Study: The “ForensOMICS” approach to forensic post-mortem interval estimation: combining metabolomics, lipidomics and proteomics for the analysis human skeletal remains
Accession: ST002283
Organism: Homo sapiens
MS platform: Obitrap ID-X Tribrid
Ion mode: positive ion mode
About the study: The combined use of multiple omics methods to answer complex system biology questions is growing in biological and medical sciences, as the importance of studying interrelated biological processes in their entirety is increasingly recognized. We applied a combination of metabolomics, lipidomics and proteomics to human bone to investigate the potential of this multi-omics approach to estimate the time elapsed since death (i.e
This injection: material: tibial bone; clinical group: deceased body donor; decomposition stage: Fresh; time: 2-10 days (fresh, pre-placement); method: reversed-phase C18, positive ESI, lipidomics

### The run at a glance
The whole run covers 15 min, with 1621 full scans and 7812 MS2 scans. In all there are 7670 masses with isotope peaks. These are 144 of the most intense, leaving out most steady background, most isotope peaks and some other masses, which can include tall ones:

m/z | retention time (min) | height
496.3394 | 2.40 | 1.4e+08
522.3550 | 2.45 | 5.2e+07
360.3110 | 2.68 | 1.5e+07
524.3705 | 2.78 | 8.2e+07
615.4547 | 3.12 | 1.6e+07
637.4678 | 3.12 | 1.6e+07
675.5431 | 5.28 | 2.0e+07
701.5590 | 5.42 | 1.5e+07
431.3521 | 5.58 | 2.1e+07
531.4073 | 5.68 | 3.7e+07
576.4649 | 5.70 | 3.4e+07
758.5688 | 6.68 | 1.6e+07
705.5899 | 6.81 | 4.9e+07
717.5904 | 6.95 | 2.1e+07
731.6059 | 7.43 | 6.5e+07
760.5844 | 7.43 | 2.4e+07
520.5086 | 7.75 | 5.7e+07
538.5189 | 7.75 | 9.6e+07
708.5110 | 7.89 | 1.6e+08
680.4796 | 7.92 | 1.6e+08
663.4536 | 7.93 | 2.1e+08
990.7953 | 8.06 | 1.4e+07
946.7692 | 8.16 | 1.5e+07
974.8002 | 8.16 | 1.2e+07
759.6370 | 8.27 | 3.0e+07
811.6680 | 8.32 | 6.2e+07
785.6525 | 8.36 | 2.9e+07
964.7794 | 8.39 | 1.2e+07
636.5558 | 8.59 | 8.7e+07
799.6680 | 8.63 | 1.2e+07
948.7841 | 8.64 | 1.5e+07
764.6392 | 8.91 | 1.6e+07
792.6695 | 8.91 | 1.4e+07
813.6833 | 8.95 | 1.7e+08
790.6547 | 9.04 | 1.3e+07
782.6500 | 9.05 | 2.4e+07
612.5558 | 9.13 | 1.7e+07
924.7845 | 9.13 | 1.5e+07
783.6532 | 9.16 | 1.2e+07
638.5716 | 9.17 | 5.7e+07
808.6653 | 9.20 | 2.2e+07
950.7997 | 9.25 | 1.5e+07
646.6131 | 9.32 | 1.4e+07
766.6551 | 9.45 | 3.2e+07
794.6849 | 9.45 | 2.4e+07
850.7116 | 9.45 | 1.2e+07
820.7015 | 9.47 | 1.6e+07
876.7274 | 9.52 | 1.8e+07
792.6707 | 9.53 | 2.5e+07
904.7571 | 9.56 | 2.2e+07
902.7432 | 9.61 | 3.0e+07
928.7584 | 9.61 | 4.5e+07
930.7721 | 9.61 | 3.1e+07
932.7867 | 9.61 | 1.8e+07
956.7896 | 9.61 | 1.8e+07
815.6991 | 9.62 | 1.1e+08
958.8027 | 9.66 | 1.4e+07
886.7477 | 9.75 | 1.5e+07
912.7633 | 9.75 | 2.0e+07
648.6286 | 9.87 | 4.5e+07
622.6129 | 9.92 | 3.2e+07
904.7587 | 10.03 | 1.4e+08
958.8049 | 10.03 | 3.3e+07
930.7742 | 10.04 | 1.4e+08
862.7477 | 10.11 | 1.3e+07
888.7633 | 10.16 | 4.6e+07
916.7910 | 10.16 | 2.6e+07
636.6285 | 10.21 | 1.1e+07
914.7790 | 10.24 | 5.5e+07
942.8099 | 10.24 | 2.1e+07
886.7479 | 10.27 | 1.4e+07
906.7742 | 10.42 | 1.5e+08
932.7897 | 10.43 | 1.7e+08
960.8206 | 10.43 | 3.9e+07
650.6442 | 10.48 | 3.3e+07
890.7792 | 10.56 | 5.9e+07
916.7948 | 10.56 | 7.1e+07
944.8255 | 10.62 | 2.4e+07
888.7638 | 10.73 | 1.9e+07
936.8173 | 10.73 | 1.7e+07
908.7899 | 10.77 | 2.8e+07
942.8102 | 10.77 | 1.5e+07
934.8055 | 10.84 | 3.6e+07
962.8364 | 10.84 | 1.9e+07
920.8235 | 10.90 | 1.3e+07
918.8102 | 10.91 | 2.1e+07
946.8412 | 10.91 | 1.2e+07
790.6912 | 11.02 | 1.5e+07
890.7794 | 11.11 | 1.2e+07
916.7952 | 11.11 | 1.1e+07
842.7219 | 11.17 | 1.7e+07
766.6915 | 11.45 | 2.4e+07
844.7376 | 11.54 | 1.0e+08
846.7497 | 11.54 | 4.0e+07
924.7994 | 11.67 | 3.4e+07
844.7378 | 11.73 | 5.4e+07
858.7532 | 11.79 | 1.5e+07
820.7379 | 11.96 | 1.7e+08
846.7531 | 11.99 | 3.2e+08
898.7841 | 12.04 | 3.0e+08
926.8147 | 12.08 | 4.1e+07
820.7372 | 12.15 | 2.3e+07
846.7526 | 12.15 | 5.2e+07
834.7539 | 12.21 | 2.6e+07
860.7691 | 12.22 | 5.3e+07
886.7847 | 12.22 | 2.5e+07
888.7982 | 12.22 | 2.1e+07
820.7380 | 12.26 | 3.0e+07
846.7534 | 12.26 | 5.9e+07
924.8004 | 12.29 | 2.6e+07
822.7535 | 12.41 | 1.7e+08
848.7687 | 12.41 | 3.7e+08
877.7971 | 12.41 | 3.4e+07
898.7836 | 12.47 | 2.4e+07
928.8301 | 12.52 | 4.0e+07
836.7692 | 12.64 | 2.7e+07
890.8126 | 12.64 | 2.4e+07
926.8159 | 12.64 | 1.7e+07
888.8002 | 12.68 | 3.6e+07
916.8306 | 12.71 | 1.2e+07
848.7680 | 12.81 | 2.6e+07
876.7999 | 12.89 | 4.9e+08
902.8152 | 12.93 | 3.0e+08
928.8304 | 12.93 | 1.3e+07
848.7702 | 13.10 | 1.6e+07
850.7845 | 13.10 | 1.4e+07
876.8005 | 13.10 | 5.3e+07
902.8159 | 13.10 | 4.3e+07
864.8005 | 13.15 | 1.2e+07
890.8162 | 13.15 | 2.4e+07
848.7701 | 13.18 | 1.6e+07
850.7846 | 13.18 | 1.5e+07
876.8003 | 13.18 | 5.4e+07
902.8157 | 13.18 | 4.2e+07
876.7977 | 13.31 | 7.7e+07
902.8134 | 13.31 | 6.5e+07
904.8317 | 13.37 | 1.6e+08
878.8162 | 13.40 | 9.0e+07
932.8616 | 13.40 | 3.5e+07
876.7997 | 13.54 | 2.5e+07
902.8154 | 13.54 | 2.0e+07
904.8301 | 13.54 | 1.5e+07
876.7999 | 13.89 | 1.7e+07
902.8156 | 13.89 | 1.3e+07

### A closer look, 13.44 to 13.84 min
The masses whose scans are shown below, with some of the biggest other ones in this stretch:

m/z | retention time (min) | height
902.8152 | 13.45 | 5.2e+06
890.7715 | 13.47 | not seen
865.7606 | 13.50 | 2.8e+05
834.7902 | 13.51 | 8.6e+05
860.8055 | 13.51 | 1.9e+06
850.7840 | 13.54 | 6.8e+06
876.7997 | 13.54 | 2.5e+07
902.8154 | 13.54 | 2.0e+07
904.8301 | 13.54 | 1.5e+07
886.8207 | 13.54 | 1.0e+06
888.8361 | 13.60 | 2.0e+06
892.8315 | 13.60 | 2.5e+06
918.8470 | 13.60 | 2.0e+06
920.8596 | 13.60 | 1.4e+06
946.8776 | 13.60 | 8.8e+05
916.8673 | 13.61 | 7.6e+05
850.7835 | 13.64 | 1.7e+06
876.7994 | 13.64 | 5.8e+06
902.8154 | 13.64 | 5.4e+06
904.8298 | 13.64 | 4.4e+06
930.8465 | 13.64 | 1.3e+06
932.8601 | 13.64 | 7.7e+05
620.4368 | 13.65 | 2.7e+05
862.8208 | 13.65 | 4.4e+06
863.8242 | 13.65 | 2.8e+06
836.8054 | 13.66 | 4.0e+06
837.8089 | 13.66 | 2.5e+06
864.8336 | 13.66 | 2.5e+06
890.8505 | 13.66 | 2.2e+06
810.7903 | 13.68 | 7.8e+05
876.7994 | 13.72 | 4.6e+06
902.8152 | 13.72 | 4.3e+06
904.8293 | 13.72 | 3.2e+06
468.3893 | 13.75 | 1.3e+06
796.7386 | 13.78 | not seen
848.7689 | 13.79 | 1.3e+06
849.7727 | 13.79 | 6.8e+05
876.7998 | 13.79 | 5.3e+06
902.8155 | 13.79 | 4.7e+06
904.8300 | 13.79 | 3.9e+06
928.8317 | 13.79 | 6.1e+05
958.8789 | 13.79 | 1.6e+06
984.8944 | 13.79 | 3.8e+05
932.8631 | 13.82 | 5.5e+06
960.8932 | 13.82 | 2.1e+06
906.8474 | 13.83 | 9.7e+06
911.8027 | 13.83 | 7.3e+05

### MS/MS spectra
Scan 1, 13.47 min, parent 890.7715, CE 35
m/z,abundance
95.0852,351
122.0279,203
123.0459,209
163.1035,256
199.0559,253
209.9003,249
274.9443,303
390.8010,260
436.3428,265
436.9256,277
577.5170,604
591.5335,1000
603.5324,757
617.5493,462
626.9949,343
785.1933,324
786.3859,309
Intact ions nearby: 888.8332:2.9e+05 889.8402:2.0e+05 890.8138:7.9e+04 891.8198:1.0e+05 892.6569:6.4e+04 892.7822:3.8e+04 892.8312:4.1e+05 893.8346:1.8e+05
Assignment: Ion formula probably C55H102NO7+. What was isolated is the M+2 isotope of that ion.

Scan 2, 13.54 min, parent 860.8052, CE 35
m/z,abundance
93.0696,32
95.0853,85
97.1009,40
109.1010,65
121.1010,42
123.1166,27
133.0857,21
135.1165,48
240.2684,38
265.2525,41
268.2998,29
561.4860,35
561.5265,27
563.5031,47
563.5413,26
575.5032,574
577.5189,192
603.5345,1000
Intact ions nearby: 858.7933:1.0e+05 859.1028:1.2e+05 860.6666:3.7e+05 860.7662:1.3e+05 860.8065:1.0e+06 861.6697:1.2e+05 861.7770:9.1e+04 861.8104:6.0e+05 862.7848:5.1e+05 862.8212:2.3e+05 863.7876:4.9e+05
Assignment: Likely formula C55H102O5 ([M+NH4]+, ion C55H106NO5+). Class: Glycerolipids.
Annotated peaks: 95.0853 C7H11+; 97.1009 C7H13+; 109.1010 C8H13+; 121.1010 C9H13+; 135.1165 C10H15+; 265.2525 C18H33O+; 563.5031 C36H67O4+; 575.5032 C37H67O4+; 577.5189 C37H69O4+; 603.5345 C39H71O4+

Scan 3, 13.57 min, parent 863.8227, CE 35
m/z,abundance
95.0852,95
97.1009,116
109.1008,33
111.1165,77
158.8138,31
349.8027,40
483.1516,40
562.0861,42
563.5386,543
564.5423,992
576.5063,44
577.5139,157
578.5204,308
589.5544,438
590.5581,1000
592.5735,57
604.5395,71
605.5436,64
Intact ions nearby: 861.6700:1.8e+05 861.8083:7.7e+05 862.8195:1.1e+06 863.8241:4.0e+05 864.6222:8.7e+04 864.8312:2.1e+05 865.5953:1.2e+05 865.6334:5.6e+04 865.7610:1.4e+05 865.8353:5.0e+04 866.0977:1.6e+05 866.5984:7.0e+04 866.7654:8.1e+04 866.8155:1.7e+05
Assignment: The ion is C55H108NO5+. What was isolated is the M+1 isotope of that ion.

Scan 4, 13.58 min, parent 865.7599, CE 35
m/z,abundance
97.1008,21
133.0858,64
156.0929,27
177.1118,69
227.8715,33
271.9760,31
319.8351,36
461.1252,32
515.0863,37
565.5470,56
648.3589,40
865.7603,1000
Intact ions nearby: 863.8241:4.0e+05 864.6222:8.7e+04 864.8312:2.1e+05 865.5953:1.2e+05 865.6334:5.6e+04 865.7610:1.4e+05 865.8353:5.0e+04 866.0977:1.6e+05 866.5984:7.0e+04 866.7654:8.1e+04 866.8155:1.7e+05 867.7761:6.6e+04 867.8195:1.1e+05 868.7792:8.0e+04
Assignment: The ion is C55H102NaO5+. Another ion of the same compound would help confirm this. The spectrum may be mixed.

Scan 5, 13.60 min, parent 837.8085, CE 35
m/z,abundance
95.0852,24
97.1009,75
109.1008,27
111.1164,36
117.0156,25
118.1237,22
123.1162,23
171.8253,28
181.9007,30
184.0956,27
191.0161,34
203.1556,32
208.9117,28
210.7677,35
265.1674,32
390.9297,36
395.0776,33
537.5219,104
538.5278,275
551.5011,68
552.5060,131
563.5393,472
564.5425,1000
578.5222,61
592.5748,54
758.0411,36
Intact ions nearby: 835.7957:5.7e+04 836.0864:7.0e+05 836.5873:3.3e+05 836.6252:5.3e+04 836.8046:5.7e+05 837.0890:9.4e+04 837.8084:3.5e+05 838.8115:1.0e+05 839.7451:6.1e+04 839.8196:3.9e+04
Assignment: Ion formula probably C53H106NO5+. What was isolated is the M+1 isotope of that ion.

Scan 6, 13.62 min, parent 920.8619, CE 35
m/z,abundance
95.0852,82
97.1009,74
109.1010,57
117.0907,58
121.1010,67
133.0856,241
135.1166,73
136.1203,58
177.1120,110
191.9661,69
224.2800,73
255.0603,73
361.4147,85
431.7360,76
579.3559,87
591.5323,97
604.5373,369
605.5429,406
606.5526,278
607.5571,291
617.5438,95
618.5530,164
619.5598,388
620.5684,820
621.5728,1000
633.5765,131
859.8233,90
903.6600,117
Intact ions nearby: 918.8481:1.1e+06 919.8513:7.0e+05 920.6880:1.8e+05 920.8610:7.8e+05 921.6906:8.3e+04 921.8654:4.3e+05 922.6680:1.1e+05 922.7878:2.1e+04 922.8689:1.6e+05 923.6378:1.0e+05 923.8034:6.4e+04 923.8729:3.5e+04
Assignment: The ion is C58H114NO6+. A better scan would help confirm this.

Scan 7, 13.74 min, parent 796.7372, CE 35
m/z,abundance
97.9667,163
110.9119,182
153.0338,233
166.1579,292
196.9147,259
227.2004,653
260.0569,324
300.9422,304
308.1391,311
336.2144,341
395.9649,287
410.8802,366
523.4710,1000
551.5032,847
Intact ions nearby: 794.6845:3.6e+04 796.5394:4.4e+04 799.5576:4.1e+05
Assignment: Lipid: TG 46:0 (C49H94O6, [M+NH4]+).
Annotated peaks: 166.1579 C11H20N+; 227.2004 C14H27O2+; 523.4710 C33H63O4+; 551.5032 C35H67O4+

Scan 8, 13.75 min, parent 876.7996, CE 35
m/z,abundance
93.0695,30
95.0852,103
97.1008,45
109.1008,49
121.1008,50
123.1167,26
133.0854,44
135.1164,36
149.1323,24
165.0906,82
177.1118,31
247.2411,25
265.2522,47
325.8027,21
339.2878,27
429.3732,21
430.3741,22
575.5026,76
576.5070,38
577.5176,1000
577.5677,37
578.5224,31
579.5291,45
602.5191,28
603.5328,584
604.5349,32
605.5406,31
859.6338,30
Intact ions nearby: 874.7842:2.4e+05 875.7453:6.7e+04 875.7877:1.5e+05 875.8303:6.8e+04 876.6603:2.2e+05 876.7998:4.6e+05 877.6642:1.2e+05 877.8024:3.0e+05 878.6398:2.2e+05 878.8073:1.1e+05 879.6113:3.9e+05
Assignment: Level 3: TG 52:2 | C55H102O6 | [M+NH4]+.
Annotated peaks: 95.0852 C7H11+; 97.1008 C7H13+; 109.1008 C8H13+; 121.1008 C9H13+; 165.0906 C10H13O2+; 265.2522 C18H33O+; 575.5026 C37H67O4+; 577.5176 C37H69O4+; 603.5328 C39H71O4+

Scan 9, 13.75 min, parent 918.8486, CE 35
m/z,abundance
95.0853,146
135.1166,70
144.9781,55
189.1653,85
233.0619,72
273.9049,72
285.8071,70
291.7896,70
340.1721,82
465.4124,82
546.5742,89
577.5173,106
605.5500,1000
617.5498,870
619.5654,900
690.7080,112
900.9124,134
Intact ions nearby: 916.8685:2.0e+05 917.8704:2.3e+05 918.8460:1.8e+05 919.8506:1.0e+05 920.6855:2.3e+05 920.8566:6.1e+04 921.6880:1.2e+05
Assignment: triacylglycerol; TG 55:2; C58H108O6; [M+NH4]+. Sum composition; the individual chains are not resolved.
Annotated peaks: 95.0853 C7H11+; 135.1166 C10H15+; 577.5173 C37H69O4+; 605.5500 C39H73O4+; 617.5498 C40H73O4+; 619.5654 C40H75O4+; 690.7080 C46H92NO2+

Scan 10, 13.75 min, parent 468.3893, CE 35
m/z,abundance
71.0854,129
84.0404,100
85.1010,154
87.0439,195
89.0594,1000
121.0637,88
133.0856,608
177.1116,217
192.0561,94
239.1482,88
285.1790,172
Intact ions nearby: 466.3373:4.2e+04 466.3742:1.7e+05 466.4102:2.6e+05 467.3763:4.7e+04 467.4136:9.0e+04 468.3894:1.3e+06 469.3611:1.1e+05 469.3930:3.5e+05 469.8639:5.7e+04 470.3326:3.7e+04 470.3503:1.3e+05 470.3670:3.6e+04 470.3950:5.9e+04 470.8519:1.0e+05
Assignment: Likely formula C24H50O7 ([M+NH4]+, ion C24H54NO7+). Class: Organooxygen compounds.
Annotated peaks: 71.0854 C5H11+; 85.1010 C6H13+; 87.0439 C4H7O2+; 121.0637 C8H9O+; 239.1482 C10H23O6+
Ranked candidates for C24H50O7 [M+NH4]+: Hexaethylene glycol monododecyl ether, CCCCCCCCCCCCOCCOCCOCCOCCOCCOCCO (0.09); CCCCCCCCCCC(C)OCCOCCOCCOCCOCCOCCO (in silico) (0.05); CCCCCCCC(CCCC)OCCOCCOCCOCCOCCOCCO (0.04); other (0.82)

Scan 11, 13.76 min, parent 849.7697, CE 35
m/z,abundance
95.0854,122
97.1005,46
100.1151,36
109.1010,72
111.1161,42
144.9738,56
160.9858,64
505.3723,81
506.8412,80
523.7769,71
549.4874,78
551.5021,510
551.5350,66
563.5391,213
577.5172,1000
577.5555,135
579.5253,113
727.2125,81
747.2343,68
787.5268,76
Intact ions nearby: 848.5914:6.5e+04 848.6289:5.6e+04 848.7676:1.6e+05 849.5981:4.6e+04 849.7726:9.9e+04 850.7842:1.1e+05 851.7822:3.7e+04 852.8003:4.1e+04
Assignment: Ion formula probably C53H102NO6+.

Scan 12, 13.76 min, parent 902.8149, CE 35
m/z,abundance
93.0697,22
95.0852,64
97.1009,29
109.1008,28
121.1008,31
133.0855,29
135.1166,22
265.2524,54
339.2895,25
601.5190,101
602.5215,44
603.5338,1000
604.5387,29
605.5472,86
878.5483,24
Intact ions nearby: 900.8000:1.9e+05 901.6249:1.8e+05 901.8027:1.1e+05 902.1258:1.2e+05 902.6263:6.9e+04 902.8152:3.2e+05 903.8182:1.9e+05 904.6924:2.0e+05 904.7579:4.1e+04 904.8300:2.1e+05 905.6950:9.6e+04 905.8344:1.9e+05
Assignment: [M+NH4]+ of TG 54:3, C57H104O6 (rule-based lipid annotation).
Annotated peaks: 95.0852 C7H11+; 265.2524 C18H33O+; 601.5190 C39H69O4+; 603.5338 C39H71O4+; 605.5472 C39H73O4+

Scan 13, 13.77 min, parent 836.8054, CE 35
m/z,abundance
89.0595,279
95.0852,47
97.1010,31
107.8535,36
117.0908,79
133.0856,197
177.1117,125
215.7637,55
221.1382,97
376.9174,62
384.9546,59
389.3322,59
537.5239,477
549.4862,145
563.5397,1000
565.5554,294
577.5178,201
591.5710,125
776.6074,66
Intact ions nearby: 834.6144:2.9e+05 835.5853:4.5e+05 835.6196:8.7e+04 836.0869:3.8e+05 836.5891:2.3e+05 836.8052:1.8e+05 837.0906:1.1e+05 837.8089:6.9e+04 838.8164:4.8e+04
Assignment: Ion formula probably C53H106NO5+.
Annotated peaks: 95.0852 C7H11+; 117.0908 C6H13O2+; 537.5239 C35H69O3+; 563.5397 C37H71O3+; 565.5554 C37H73O3+; 591.5710 C39H75O3+

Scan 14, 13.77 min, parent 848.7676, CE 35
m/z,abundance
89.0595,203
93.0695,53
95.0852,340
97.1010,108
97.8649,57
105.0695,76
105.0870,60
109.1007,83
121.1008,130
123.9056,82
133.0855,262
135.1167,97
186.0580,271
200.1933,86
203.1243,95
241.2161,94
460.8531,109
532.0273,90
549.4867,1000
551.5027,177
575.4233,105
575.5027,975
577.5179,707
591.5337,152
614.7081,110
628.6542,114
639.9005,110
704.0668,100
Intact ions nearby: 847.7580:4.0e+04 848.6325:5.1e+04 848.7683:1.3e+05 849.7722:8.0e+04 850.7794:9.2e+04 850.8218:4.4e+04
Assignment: Lipid: TG 50:2 (C53H98O6, [M+NH4]+).
Annotated peaks: 93.0695 C7H9+; 95.0852 C7H11+; 97.1010 C7H13+; 105.0695 C8H9+; 109.1007 C8H13+; 121.1008 C9H13+; 135.1167 C10H15+; 241.2161 C15H29O2+; 549.4867 C35H65O4+; 551.5027 C35H67O4+; 575.5027 C37H67O4+; 577.5179 C37H69O4+; 591.5337 C38H71O4+

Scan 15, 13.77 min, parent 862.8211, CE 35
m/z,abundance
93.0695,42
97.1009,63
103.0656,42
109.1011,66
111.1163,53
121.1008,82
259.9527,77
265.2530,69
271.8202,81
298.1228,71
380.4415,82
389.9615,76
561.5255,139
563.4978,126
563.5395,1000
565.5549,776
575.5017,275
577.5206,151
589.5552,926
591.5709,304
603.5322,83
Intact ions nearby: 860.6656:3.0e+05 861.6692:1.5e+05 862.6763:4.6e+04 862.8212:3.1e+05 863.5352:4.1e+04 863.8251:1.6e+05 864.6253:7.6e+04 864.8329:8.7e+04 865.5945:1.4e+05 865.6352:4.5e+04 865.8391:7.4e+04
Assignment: Ion formula probably C55H108NO5+.
Annotated peaks: 93.0695 C7H9+; 97.1009 C7H13+; 109.1011 C8H13+; 111.1163 C8H15+; 121.1008 C9H13+; 563.5395 C37H71O3+; 565.5549 C37H73O3+; 589.5552 C39H73O3+; 591.5709 C39H75O3+

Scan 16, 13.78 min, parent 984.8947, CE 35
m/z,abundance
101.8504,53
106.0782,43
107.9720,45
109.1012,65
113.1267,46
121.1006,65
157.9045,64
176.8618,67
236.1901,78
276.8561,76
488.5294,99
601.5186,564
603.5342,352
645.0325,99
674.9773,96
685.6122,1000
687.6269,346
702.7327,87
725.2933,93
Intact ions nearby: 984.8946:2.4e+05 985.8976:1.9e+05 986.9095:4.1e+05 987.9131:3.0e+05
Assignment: triacylglycerol; TG 60:4; C63H114O6; [M+NH4]+.
Annotated peaks: 109.1012 C8H13+; 121.1006 C9H13+; 601.5186 C39H69O4+; 603.5342 C39H71O4+; 685.6122 C45H81O4+; 687.6269 C45H83O4+

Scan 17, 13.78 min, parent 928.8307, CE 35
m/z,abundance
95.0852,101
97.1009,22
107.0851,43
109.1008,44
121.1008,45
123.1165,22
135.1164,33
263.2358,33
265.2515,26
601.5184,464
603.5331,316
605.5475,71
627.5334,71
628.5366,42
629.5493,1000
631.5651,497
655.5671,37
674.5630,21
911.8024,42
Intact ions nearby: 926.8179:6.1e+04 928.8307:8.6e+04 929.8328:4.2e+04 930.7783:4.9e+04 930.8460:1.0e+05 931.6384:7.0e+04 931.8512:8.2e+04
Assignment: Likely formula C59H106O6 ([M+NH4]+, ion C59H110NO6+). Class: Glycerolipids.
Annotated peaks: 95.0852 C7H11+; 107.0851 C8H11+; 109.1008 C8H13+; 121.1008 C9H13+; 601.5184 C39H69O4+; 603.5331 C39H71O4+; 605.5475 C39H73O4+; 627.5334 C41H71O4+; 629.5493 C41H73O4+; 631.5651 C41H75O4+; 911.8024 C59H107O6+

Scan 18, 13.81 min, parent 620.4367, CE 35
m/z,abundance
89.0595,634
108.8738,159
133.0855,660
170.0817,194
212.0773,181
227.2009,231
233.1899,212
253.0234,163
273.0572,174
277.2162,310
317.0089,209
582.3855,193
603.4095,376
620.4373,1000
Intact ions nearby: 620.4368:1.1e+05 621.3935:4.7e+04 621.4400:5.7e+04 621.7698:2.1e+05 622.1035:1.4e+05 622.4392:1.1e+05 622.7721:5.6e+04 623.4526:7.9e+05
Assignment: The ion is C32H62NO10+.
Annotated peaks: 89.0595 C4H9O2+; 133.0855 C6H13O3+; 170.0817 C8H12NO3+; 227.2009 C14H27O2+; 233.1899 C16H25O+; 277.2162 C18H29O2+; 603.4095 C32H59O10+; 620.4373 precursor

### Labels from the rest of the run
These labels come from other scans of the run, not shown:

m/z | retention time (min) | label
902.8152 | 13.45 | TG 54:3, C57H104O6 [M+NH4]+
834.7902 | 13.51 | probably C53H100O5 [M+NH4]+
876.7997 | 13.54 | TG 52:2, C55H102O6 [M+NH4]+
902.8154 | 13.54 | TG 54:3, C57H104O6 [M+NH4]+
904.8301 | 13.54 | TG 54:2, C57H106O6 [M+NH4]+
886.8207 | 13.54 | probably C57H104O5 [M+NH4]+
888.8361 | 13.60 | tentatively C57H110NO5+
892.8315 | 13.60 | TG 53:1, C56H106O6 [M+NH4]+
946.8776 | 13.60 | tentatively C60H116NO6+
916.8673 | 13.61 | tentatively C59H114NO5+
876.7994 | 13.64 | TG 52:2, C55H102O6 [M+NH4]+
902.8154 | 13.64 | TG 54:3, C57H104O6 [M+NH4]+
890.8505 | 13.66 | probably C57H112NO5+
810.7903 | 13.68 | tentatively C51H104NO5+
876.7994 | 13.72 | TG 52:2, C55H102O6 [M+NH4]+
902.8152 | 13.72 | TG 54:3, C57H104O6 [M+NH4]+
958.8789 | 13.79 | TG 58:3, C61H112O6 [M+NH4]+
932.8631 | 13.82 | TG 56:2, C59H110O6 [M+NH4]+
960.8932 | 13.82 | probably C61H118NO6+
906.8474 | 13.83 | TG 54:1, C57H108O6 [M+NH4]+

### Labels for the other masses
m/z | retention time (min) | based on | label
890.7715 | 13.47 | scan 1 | perhaps an isotope peak of C55H102NO7+ (not in the survey scan, so doubtful)
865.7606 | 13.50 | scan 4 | probably C55H102NaO5+ (the spectrum may be mixed)
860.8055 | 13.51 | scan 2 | probably C55H102O5 [M+NH4]+
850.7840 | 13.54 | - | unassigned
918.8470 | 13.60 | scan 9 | TG 55:2, C58H108O6 [M+NH4]+
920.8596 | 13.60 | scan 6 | probably C58H114NO6+
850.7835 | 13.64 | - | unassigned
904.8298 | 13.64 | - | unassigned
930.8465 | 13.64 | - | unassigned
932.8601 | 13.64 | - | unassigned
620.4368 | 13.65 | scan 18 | C32H62NO10+
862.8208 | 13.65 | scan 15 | tentatively C55H108NO5+
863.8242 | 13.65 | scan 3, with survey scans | probably an isotope peak of 862.8208
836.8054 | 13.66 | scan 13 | tentatively C53H106NO5+
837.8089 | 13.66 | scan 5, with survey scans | probably an isotope peak of 836.8054
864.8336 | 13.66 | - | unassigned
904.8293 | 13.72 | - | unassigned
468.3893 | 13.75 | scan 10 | probably C24H50O7 [M+NH4]+
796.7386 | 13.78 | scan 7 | TG 46:0, C49H94O6 [M+NH4]+ (not in the survey scan, so doubtful)
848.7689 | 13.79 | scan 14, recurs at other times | TG 50:2, C53H98O6 [M+NH4]+ (perhaps background, or a peak's tail)
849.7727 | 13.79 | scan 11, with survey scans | probably an isotope peak of 848.7689
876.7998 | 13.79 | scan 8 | TG 52:2, C55H102O6 [M+NH4]+
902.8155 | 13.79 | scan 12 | TG 54:3, C57H104O6 [M+NH4]+
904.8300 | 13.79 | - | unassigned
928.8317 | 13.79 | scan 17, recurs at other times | probably C59H106O6 [M+NH4]+ (perhaps background, or a peak's tail)
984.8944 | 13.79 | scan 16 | TG 60:4, C63H114O6 [M+NH4]+
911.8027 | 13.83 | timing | probably [M+Na]+ of the molecule that gives 906.8474 (TG 54:1)

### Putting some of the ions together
- At 13.83 min, 2 masses probably come from one molecule, TG 54:1 (C57H108O6): 906.8474 [M+NH4]+ and 911.8027 [M+Na]+.